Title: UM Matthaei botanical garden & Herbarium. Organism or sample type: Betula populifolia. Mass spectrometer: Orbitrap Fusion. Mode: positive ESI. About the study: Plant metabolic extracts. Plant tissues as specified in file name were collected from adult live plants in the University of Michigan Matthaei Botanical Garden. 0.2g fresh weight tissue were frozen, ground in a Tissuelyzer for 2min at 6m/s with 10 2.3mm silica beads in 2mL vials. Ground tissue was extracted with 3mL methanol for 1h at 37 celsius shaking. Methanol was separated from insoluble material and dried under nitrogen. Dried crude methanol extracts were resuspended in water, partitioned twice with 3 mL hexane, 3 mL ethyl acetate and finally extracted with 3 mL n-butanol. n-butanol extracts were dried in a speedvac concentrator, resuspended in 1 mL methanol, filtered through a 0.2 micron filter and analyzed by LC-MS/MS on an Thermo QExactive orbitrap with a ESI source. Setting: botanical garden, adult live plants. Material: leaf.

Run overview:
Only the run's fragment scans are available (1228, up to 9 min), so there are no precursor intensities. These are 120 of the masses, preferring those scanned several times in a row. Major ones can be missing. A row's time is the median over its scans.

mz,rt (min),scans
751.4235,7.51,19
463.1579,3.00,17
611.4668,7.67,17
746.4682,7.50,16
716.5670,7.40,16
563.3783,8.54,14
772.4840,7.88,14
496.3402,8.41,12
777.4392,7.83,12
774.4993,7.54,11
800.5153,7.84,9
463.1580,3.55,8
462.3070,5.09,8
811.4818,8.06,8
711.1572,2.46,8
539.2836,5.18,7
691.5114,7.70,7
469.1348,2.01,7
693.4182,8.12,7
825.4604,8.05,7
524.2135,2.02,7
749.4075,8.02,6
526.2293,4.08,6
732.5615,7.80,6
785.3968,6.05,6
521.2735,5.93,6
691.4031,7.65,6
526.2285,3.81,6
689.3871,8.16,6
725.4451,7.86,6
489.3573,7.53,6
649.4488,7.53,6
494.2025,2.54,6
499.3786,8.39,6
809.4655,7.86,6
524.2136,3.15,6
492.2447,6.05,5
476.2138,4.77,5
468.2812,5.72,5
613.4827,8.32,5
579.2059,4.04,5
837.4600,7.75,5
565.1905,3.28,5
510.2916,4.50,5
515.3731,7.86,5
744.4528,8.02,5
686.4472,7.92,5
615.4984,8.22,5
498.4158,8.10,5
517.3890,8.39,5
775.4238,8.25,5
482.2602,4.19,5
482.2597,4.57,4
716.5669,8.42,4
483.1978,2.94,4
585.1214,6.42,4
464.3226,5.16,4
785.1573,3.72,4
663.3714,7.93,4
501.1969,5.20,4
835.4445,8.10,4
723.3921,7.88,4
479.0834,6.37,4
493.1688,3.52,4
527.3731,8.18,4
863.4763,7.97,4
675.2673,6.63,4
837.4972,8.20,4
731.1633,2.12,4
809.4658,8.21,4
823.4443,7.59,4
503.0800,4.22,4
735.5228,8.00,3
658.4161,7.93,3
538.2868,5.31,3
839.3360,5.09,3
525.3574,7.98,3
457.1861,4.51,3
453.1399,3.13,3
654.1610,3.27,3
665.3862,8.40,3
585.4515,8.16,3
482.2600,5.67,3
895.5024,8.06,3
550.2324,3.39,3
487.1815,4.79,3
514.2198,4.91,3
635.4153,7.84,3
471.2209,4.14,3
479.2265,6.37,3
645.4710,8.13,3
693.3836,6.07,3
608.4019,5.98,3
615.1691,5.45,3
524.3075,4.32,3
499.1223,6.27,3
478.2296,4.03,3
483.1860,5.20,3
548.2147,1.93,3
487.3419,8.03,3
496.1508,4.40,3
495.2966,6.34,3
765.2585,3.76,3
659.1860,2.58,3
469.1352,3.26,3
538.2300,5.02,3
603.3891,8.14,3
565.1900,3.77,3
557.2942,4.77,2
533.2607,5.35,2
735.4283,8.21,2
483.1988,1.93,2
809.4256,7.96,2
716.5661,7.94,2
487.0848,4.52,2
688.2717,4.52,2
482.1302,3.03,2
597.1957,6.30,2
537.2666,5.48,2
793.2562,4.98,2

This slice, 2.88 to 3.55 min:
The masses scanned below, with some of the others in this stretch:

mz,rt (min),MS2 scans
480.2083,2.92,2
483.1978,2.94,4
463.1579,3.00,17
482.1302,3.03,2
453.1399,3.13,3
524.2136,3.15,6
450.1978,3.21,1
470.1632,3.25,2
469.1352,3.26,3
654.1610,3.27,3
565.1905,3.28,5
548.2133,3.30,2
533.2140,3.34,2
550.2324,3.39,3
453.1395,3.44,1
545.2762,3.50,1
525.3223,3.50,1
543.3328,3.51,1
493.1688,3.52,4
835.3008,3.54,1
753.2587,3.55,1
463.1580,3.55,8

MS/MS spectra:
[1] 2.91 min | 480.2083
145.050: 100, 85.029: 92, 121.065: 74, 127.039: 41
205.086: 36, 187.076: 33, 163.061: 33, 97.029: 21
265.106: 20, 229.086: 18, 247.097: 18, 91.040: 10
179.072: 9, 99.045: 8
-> Tentatively OCC1OC(OCCc2ccc(OC3OC(CO)C(O)C(O)C3O)cc2)C(O)C(O)C1O or a related isomer (C20H30O12, [M+NH4]+).
Peak formulas, by exact mass:
- m/z 85.029 C4H5O2+
- m/z 91.040 C3H7O3+
- m/z 97.029 C5H5O2+
- m/z 99.045 C5H7O2+
- m/z 121.065 C8H9O+
- m/z 127.039 C6H7O3+
- m/z 145.050 C6H9O4+
- m/z 163.061 C6H11O5+
- m/z 179.072 C10H11O3+
- m/z 187.076 C12H11O2+
- m/z 205.086 C12H13O3+
- m/z 229.086 C14H13O3+
- m/z 247.097 C14H15O4+

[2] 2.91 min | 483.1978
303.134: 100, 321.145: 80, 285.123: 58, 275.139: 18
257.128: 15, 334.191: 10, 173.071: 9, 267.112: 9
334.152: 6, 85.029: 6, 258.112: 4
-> C22H31N2O10+; most likely C22H30N2O10 as [M+H]+. No structure assigned.
Peak formulas, by exact mass:
- m/z 85.029 C4H5O2+
- m/z 173.071 C10H9N2O+
- m/z 257.128 C15H17N2O2+
- m/z 258.112 C15H16NO3+
- m/z 275.139 C15H19N2O3+
- m/z 285.123 C16H17N2O3+
- m/z 303.134 C16H19N2O4+
- m/z 321.145 C16H21N2O5+
- m/z 334.191 C18H26N2O4+•

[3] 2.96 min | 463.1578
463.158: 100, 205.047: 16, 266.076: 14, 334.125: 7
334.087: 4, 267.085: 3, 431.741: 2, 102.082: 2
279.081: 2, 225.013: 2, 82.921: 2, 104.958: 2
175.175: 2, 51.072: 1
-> Tentatively COc1cc(C(O)C(CO)Oc2c(OC)cc(C(O)C(O)CO)cc2OC)ccc1O (C21H28O10, [M+Na]+).
Ranked candidates for C21H28O10 [M+Na]+:
- 55% COc1cc(C(O)C(CO)Oc2c(OC)cc(C(O)C(O)CO)cc2OC)ccc1O
- 45% none of these
Peak formulas, by exact mass:
- m/z 205.047 C9H10NaO4+
- m/z 266.076 C11H15NaO6+•
- m/z 267.085 C11H16NaO6+
- m/z 463.158 precursor

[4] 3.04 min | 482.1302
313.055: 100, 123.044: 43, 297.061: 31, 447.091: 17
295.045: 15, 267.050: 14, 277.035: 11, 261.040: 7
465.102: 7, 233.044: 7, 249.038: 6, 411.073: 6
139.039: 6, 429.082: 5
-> C21H24NO12+; most likely C21H20O12 as [M+NH4]+. No structure assigned. Class: Flavonoids.
Peak formulas, by exact mass:
- m/z 123.044 C7H7O2+
- m/z 139.039 C7H7O3+
- m/z 261.040 C13H9O6+
- m/z 267.050 C12H11O7+
- m/z 277.035 C13H9O7+
- m/z 295.045 C13H11O8+
- m/z 297.061 C13H13O8+
- m/z 313.055 C13H13O9+
- m/z 411.073 C21H15O9+
- m/z 429.082 C21H17O10+ loss of 2 H2O + NH3
- m/z 447.091 C21H19O11+ loss of H2O + NH3
- m/z 465.102 C21H21O12+ loss of NH3

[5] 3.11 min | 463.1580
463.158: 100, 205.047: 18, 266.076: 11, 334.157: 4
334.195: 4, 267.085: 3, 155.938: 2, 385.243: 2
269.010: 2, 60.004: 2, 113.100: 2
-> Tentatively COc1cc(C(O)C(CO)Oc2c(OC)cc(C(O)C(O)CO)cc2OC)ccc1O (C21H28O10, [M+Na]+). This scan alone may not settle the call.
Ranked candidates for C21H28O10 [M+Na]+:
- 58% COc1cc(C(O)C(CO)Oc2c(OC)cc(C(O)C(O)CO)cc2OC)ccc1O
- 42% none of these
Peak formulas, by exact mass:
- m/z 205.047 C9H10NaO4+
- m/z 266.076 C11H15NaO6+•
- m/z 267.085 C11H16NaO6+
- m/z 463.158 precursor

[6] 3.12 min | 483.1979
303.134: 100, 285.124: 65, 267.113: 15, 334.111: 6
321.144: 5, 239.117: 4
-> C22H31N2O10+; most likely C22H30N2O10 as [M+H]+. No structure assigned.
Peak formulas, by exact mass:
- m/z 239.117 C15H15N2O+
- m/z 285.124 C16H17N2O3+
- m/z 303.134 C16H19N2O4+
- m/z 321.144 C16H21N2O5+

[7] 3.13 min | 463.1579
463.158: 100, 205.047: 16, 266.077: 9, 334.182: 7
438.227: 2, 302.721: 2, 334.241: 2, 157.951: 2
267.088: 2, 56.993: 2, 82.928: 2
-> Tentatively COc1cc(C(O)C(CO)Oc2c(OC)cc(C(O)C(O)CO)cc2OC)ccc1O (C21H28O10, [M+Na]+). This scan alone may not settle the call.
Ranked candidates for C21H28O10 [M+Na]+:
- 58% COc1cc(C(O)C(CO)Oc2c(OC)cc(C(O)C(O)CO)cc2OC)ccc1O
- 42% none of these
Peak formulas, by exact mass:
- m/z 205.047 C9H10NaO4+
- m/z 266.077 C11H15NaO6+•
- m/z 267.088 C13H15O6+
- m/z 463.158 precursor

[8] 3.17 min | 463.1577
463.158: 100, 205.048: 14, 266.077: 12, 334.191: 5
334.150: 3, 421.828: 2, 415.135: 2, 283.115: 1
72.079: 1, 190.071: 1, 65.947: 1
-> Tentatively COc1cc(C(O)C(CO)Oc2c(OC)cc(C(O)C(O)CO)cc2OC)ccc1O (C21H28O10, [M+Na]+).
Ranked candidates for C21H28O10 [M+Na]+:
- 56% COc1cc(C(O)C(CO)Oc2c(OC)cc(C(O)C(O)CO)cc2OC)ccc1O
- 44% none of these
Peak formulas, by exact mass:
- m/z 205.048 C9H10NaO4+
- m/z 266.077 C11H15NaO6+•
- m/z 283.115 C12H20NaO6+
- m/z 415.135 C20H24NaO8+ loss of CH4O2
- m/z 463.158 precursor

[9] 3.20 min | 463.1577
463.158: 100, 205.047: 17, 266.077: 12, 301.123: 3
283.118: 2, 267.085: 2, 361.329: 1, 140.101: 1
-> Tentatively COc1cc(C(O)C(CO)Oc2c(OC)cc(C(O)C(O)CO)cc2OC)ccc1O (C21H28O10, [M+Na]+).
Ranked candidates for C21H28O10 [M+Na]+:
- 59% COc1cc(C(O)C(CO)Oc2c(OC)cc(C(O)C(O)CO)cc2OC)ccc1O
- 41% none of these
Peak formulas, by exact mass:
- m/z 205.047 C9H10NaO4+
- m/z 266.077 C11H15NaO6+•
- m/z 267.085 C11H16NaO6+
- m/z 283.118 C14H19O6+
- m/z 463.158 precursor

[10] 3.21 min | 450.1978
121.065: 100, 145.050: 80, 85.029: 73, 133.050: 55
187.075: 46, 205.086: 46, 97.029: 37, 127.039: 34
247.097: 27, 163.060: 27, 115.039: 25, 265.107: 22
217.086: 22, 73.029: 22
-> Tentatively OCC1OC(OCCc2ccc(O)cc2)C(OC2OCC(O)C(O)C2O)C(O)C1O or a related isomer (C19H28O11, [M+NH4]+). Class: Organooxygen compounds.
Ranked candidates for C19H28O11 [M+NH4]+:
- 29% OCC1OC(OCCc2ccc(O)cc2)C(OC2OCC(O)C(O)C2O)C(O)C1O
- 9% OCCc1ccc(OC2OC(COC3OCC(O)C(O)C3O)C(O)C(O)C2O)cc1
- 8% Oc1ccc(CCOC2OC(COC3OCC(O)C(O)C3O)C(O)C(O)C2O)cc1
- 3% Darendoside A, OCC1OC(OCCc2ccc(O)cc2)C(OC2OCC(O)(CO)C2O)C(O)C1O
- 51% none of these
Peak formulas, by exact mass:
- m/z 73.029 C3H5O2+
- m/z 85.029 C4H5O2+
- m/z 97.029 C5H5O2+
- m/z 115.039 C5H7O3+
- m/z 121.065 C8H9O+
- m/z 127.039 C6H7O3+
- m/z 133.050 C5H9O4+
- m/z 145.050 C6H9O4+
- m/z 163.060 C6H11O5+
- m/z 187.075 C12H11O2+
- m/z 205.086 C12H13O3+
- m/z 217.086 C13H13O3+
- m/z 247.097 C14H15O4+

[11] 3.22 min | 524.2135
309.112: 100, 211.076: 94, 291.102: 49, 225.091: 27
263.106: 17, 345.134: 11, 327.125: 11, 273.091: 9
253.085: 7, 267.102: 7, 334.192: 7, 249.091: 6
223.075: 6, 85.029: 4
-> C25H34NO11+; most likely C25H30O11 as [M+NH4]+. No structure assigned.

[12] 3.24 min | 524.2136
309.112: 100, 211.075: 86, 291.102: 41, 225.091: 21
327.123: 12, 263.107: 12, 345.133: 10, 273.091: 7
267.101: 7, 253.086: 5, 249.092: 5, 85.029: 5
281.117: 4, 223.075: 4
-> C25H34NO11+; most likely C25H30O11 as [M+NH4]+. No structure assigned. Some main peaks are unassigned, so the spectrum may be mixed.

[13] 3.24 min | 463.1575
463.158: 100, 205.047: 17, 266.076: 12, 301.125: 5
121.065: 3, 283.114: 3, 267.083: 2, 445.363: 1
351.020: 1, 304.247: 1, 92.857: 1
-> Tentatively COc1cc(C(O)C(CO)Oc2c(OC)cc(C(O)C(O)CO)cc2OC)ccc1O (C21H28O10, [M+Na]+).
Ranked candidates for C21H28O10 [M+Na]+:
- 57% COc1cc(C(O)C(CO)Oc2c(OC)cc(C(O)C(O)CO)cc2OC)ccc1O
- 43% none of these
Peak formulas, by exact mass:
- m/z 121.065 C8H9O+
- m/z 205.047 C9H10NaO4+
- m/z 266.076 C11H15NaO6+•
- m/z 301.125 C12H22NaO7+
- m/z 463.158 precursor

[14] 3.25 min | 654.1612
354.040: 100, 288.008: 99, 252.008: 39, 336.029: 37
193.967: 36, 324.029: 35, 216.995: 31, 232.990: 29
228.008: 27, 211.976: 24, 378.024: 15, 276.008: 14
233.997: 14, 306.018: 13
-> Tentative formulas, best first: C27H32N3O14S+ 0.10. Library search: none.

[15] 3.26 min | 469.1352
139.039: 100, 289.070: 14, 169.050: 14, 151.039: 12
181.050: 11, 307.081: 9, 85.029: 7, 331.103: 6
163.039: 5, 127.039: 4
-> C21H25O12+; most likely C21H24O12 as [M+H]+. No structure assigned. Class: Flavonoids.
Peak formulas, by exact mass:
- m/z 85.029 C4H5O2+
- m/z 127.039 C6H7O3+
- m/z 139.039 C7H7O3+
- m/z 151.039 C8H7O3+
- m/z 163.039 C9H7O3+
- m/z 169.050 C8H9O4+
- m/z 181.050 C9H9O4+
- m/z 289.070 C15H13O6+
- m/z 307.081 C15H15O7+
- m/z 331.103 C14H19O9+

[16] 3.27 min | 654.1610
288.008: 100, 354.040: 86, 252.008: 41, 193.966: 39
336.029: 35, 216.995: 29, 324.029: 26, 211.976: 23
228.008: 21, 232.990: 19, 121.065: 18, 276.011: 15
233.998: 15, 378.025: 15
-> Fragments with one fitting formula: 121.065 C8H9O+. Tentative formulas, best first: C27H32N3O14S+ 0.15. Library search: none.

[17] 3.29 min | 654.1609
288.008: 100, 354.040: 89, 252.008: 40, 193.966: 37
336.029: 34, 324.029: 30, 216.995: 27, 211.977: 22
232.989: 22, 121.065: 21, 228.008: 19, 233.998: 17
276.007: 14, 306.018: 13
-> Fragments with one fitting formula: 121.065 C8H9O+. Tentative formulas, best first: C27H32N3O14S+ 0.16. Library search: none.

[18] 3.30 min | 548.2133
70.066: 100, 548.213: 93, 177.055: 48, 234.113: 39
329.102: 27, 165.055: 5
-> C27H34NO11+; most likely C27H33NO11 as [M+H]+. No structure assigned. Class: Flavonoids.
Peak formulas, by exact mass:
- m/z 70.066 C4H8N+
- m/z 165.055 C9H9O3+
- m/z 177.055 C10H9O3+
- m/z 234.113 C13H16NO3+
- m/z 329.102 C18H17O6+
- m/z 548.213 precursor

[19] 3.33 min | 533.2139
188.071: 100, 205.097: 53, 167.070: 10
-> Tentative composition C26H33N2O10+.
Peak formulas, by exact mass:
- m/z 167.070 C9H11O3+
- m/z 188.071 C11H10NO2+
- m/z 205.097 C11H13N2O2+

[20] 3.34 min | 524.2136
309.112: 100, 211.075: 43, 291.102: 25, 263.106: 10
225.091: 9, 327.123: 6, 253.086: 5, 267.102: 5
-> C25H34NO11+; most likely C25H30O11 as [M+NH4]+. No structure assigned. Some main peaks are unassigned, so the spectrum may be mixed.

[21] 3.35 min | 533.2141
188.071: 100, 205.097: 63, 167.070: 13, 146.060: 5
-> Tentative composition C26H33N2O10+.
Peak formulas, by exact mass:
- m/z 146.060 C9H8NO+
- m/z 167.070 C9H11O3+
- m/z 188.071 C11H10NO2+
- m/z 205.097 C11H13N2O2+

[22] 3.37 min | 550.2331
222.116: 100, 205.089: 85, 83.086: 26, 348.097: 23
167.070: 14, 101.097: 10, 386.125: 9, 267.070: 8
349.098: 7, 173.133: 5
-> Fragments with one fitting formula: 101.097 C6H13O+, 83.086 C6H11+. No confident formula. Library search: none.

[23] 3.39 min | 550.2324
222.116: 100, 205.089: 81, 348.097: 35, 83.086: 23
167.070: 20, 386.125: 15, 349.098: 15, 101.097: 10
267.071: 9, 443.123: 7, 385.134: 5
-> Fragments with one fitting formula: 101.097 C6H13O+, 83.086 C6H11+. No confident formula. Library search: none.

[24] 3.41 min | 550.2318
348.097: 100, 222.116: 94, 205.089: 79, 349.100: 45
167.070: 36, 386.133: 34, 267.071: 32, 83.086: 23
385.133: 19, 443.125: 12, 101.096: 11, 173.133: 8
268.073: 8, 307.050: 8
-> Fragments with one fitting formula: 173.133 C13H17+, 101.096 C6H13O+, 83.086 C6H11+. No confident formula. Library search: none.

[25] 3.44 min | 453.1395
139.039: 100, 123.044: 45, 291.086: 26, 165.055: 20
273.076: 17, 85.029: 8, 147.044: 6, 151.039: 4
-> C21H25O11+; most likely C21H24O11 as [M+H]+. No structure assigned. Class: Flavonoids.
Ranked candidates for C21H24O11 [M+H]+:
- 50% Catechin 7-O-glucopyranoside, OCC1OC(Oc2cc(O)c3c(c2)OC(c2ccc(O)c(O)c2)C(O)C3)C(O)C(O)C1O
- 17% Catechin-5-O-glucoside, OCC1OC(Oc2cc(O)cc3c2CC(O)C(c2ccc(O)c(O)c2)O3)C(O)C(O)C1O
- 7% Catechin 4'-O-glucopyranoside, OCC1OC(Oc2ccc(C3Oc4cc(O)cc(O)c4CC3O)cc2O)C(O)C(O)C1O
- 5% Catechin 3'-glucoside, OCC1OC(Oc2cc(C3Oc4cc(O)cc(O)c4CC3O)ccc2O)C(O)C(O)C1O
- 21% none of these
Peak formulas, by exact mass:
- m/z 85.029 C4H5O2+
- m/z 123.044 C7H7O2+
- m/z 139.039 C7H7O3+
- m/z 147.044 C9H7O2+
- m/z 151.039 C8H7O3+
- m/z 165.055 C9H9O3+
- m/z 273.076 C15H13O5+
- m/z 291.086 C15H15O6+

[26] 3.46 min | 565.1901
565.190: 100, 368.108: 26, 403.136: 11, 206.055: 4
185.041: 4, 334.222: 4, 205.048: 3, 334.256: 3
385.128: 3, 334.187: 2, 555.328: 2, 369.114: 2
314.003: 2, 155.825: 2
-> Tentative composition C25H34NaO13+. Another ion of the same compound would help confirm this.
Peak formulas, by exact mass:
- m/z 205.048 C9H10NaO4+
- m/z 206.055 C9H11NaO4+•
- m/z 368.108 C15H21NaO9+•
- m/z 385.128 C19H22NaO7+
- m/z 403.136 C19H24NaO8+
- m/z 565.190 precursor

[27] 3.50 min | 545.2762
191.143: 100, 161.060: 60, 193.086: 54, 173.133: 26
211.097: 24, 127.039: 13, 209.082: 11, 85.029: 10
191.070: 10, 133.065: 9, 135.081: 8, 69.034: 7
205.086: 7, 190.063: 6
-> Fragments with one fitting formula: 173.133 C13H17+, 127.039 C6H7O3+, 85.029 C4H5O2+, 69.034 C4H5O+. Tentative formulas, best first: C30H41O9+ 0.37. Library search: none.

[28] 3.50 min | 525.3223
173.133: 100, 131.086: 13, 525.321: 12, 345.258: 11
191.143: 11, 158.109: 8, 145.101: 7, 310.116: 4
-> Precursor loses C6H12O6 to 345.258. Tentative formulas, best first: C32H45O6+ 0.56. If C32H45O6+: fragment formulas: 345.258 C26H33+, 191.143 C13H19O+, 173.133 C13H17+, 145.101 C11H13+, 131.086 C10H11+. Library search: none.

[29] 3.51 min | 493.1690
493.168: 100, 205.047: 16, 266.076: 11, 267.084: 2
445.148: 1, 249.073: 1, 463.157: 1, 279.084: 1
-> C22H30NaO11+; most likely C22H30O11 as [M+Na]+. No structure assigned.
Ranked candidates for C22H30O11 [M+Na]+:
- 18% COc1cc(C(O)C(CO)Oc2c(OC)cc(C(O)C(O)CO)cc2OC)cc(OC)c1O (in silico)
- 82% none of these
Peak formulas, by exact mass:
- m/z 205.047 C9H10NaO4+
- m/z 249.073 C11H14NaO5+
- m/z 266.076 C11H15NaO6+•
- m/z 267.084 C11H16NaO6+
- m/z 279.084 C12H16NaO6+
- m/z 445.148 C21H26NaO9+ loss of CH4O2
- m/z 463.157 C21H28NaO10+ loss of CH2O
- m/z 493.168 precursor

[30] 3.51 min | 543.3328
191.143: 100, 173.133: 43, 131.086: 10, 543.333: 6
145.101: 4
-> Tentative formulas, best first: C32H47O7+ 0.78. The first would be C32H46O7 as [M+H]+. If C32H47O7+: assigned product ions: 191.143 C13H19O+, 173.133 C13H17+, 145.101 C11H13+, 131.086 C10H11+. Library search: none.

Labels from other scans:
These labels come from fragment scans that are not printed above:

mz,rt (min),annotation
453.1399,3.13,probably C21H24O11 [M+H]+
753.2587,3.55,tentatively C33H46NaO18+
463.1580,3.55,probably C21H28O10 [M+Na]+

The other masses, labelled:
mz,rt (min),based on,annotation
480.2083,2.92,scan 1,"tentatively OCC1OC(OCCc2ccc(OC3OC(CO)C(O)C(O)C3O)cc2)C(O)C(O)C1O or an isomer, C20H30O12 [M+NH4]+"
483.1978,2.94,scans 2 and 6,probably C22H30N2O10 [M+H]+
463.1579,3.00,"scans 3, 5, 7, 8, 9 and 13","tentatively COc1cc(C(O)C(CO)Oc2c(OC)cc(C(O)C(O)CO)cc2OC)ccc1O, C21H28O10 [M+Na]+"
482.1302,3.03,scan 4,probably C21H20O12 [M+NH4]+
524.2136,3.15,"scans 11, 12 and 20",probably C25H30O11 [M+NH4]+
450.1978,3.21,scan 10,"tentatively OCC1OC(OCCc2ccc(O)cc2)C(OC2OCC(O)C(O)C2O)C(O)C1O or an isomer, C19H28O11 [M+NH4]+"
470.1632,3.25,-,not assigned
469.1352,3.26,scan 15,probably C21H24O12 [M+H]+
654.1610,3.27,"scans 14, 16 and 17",not assigned
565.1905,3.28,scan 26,tentatively C25H34NaO13+
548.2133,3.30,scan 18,probably C27H33NO11 [M+H]+
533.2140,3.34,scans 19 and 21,tentatively C26H33N2O10+
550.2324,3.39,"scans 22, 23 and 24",not assigned
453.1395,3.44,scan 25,probably C21H24O11 [M+H]+
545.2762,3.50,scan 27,not assigned
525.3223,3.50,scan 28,not assigned
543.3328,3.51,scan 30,not assigned
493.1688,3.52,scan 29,probably C22H30O11 [M+Na]+
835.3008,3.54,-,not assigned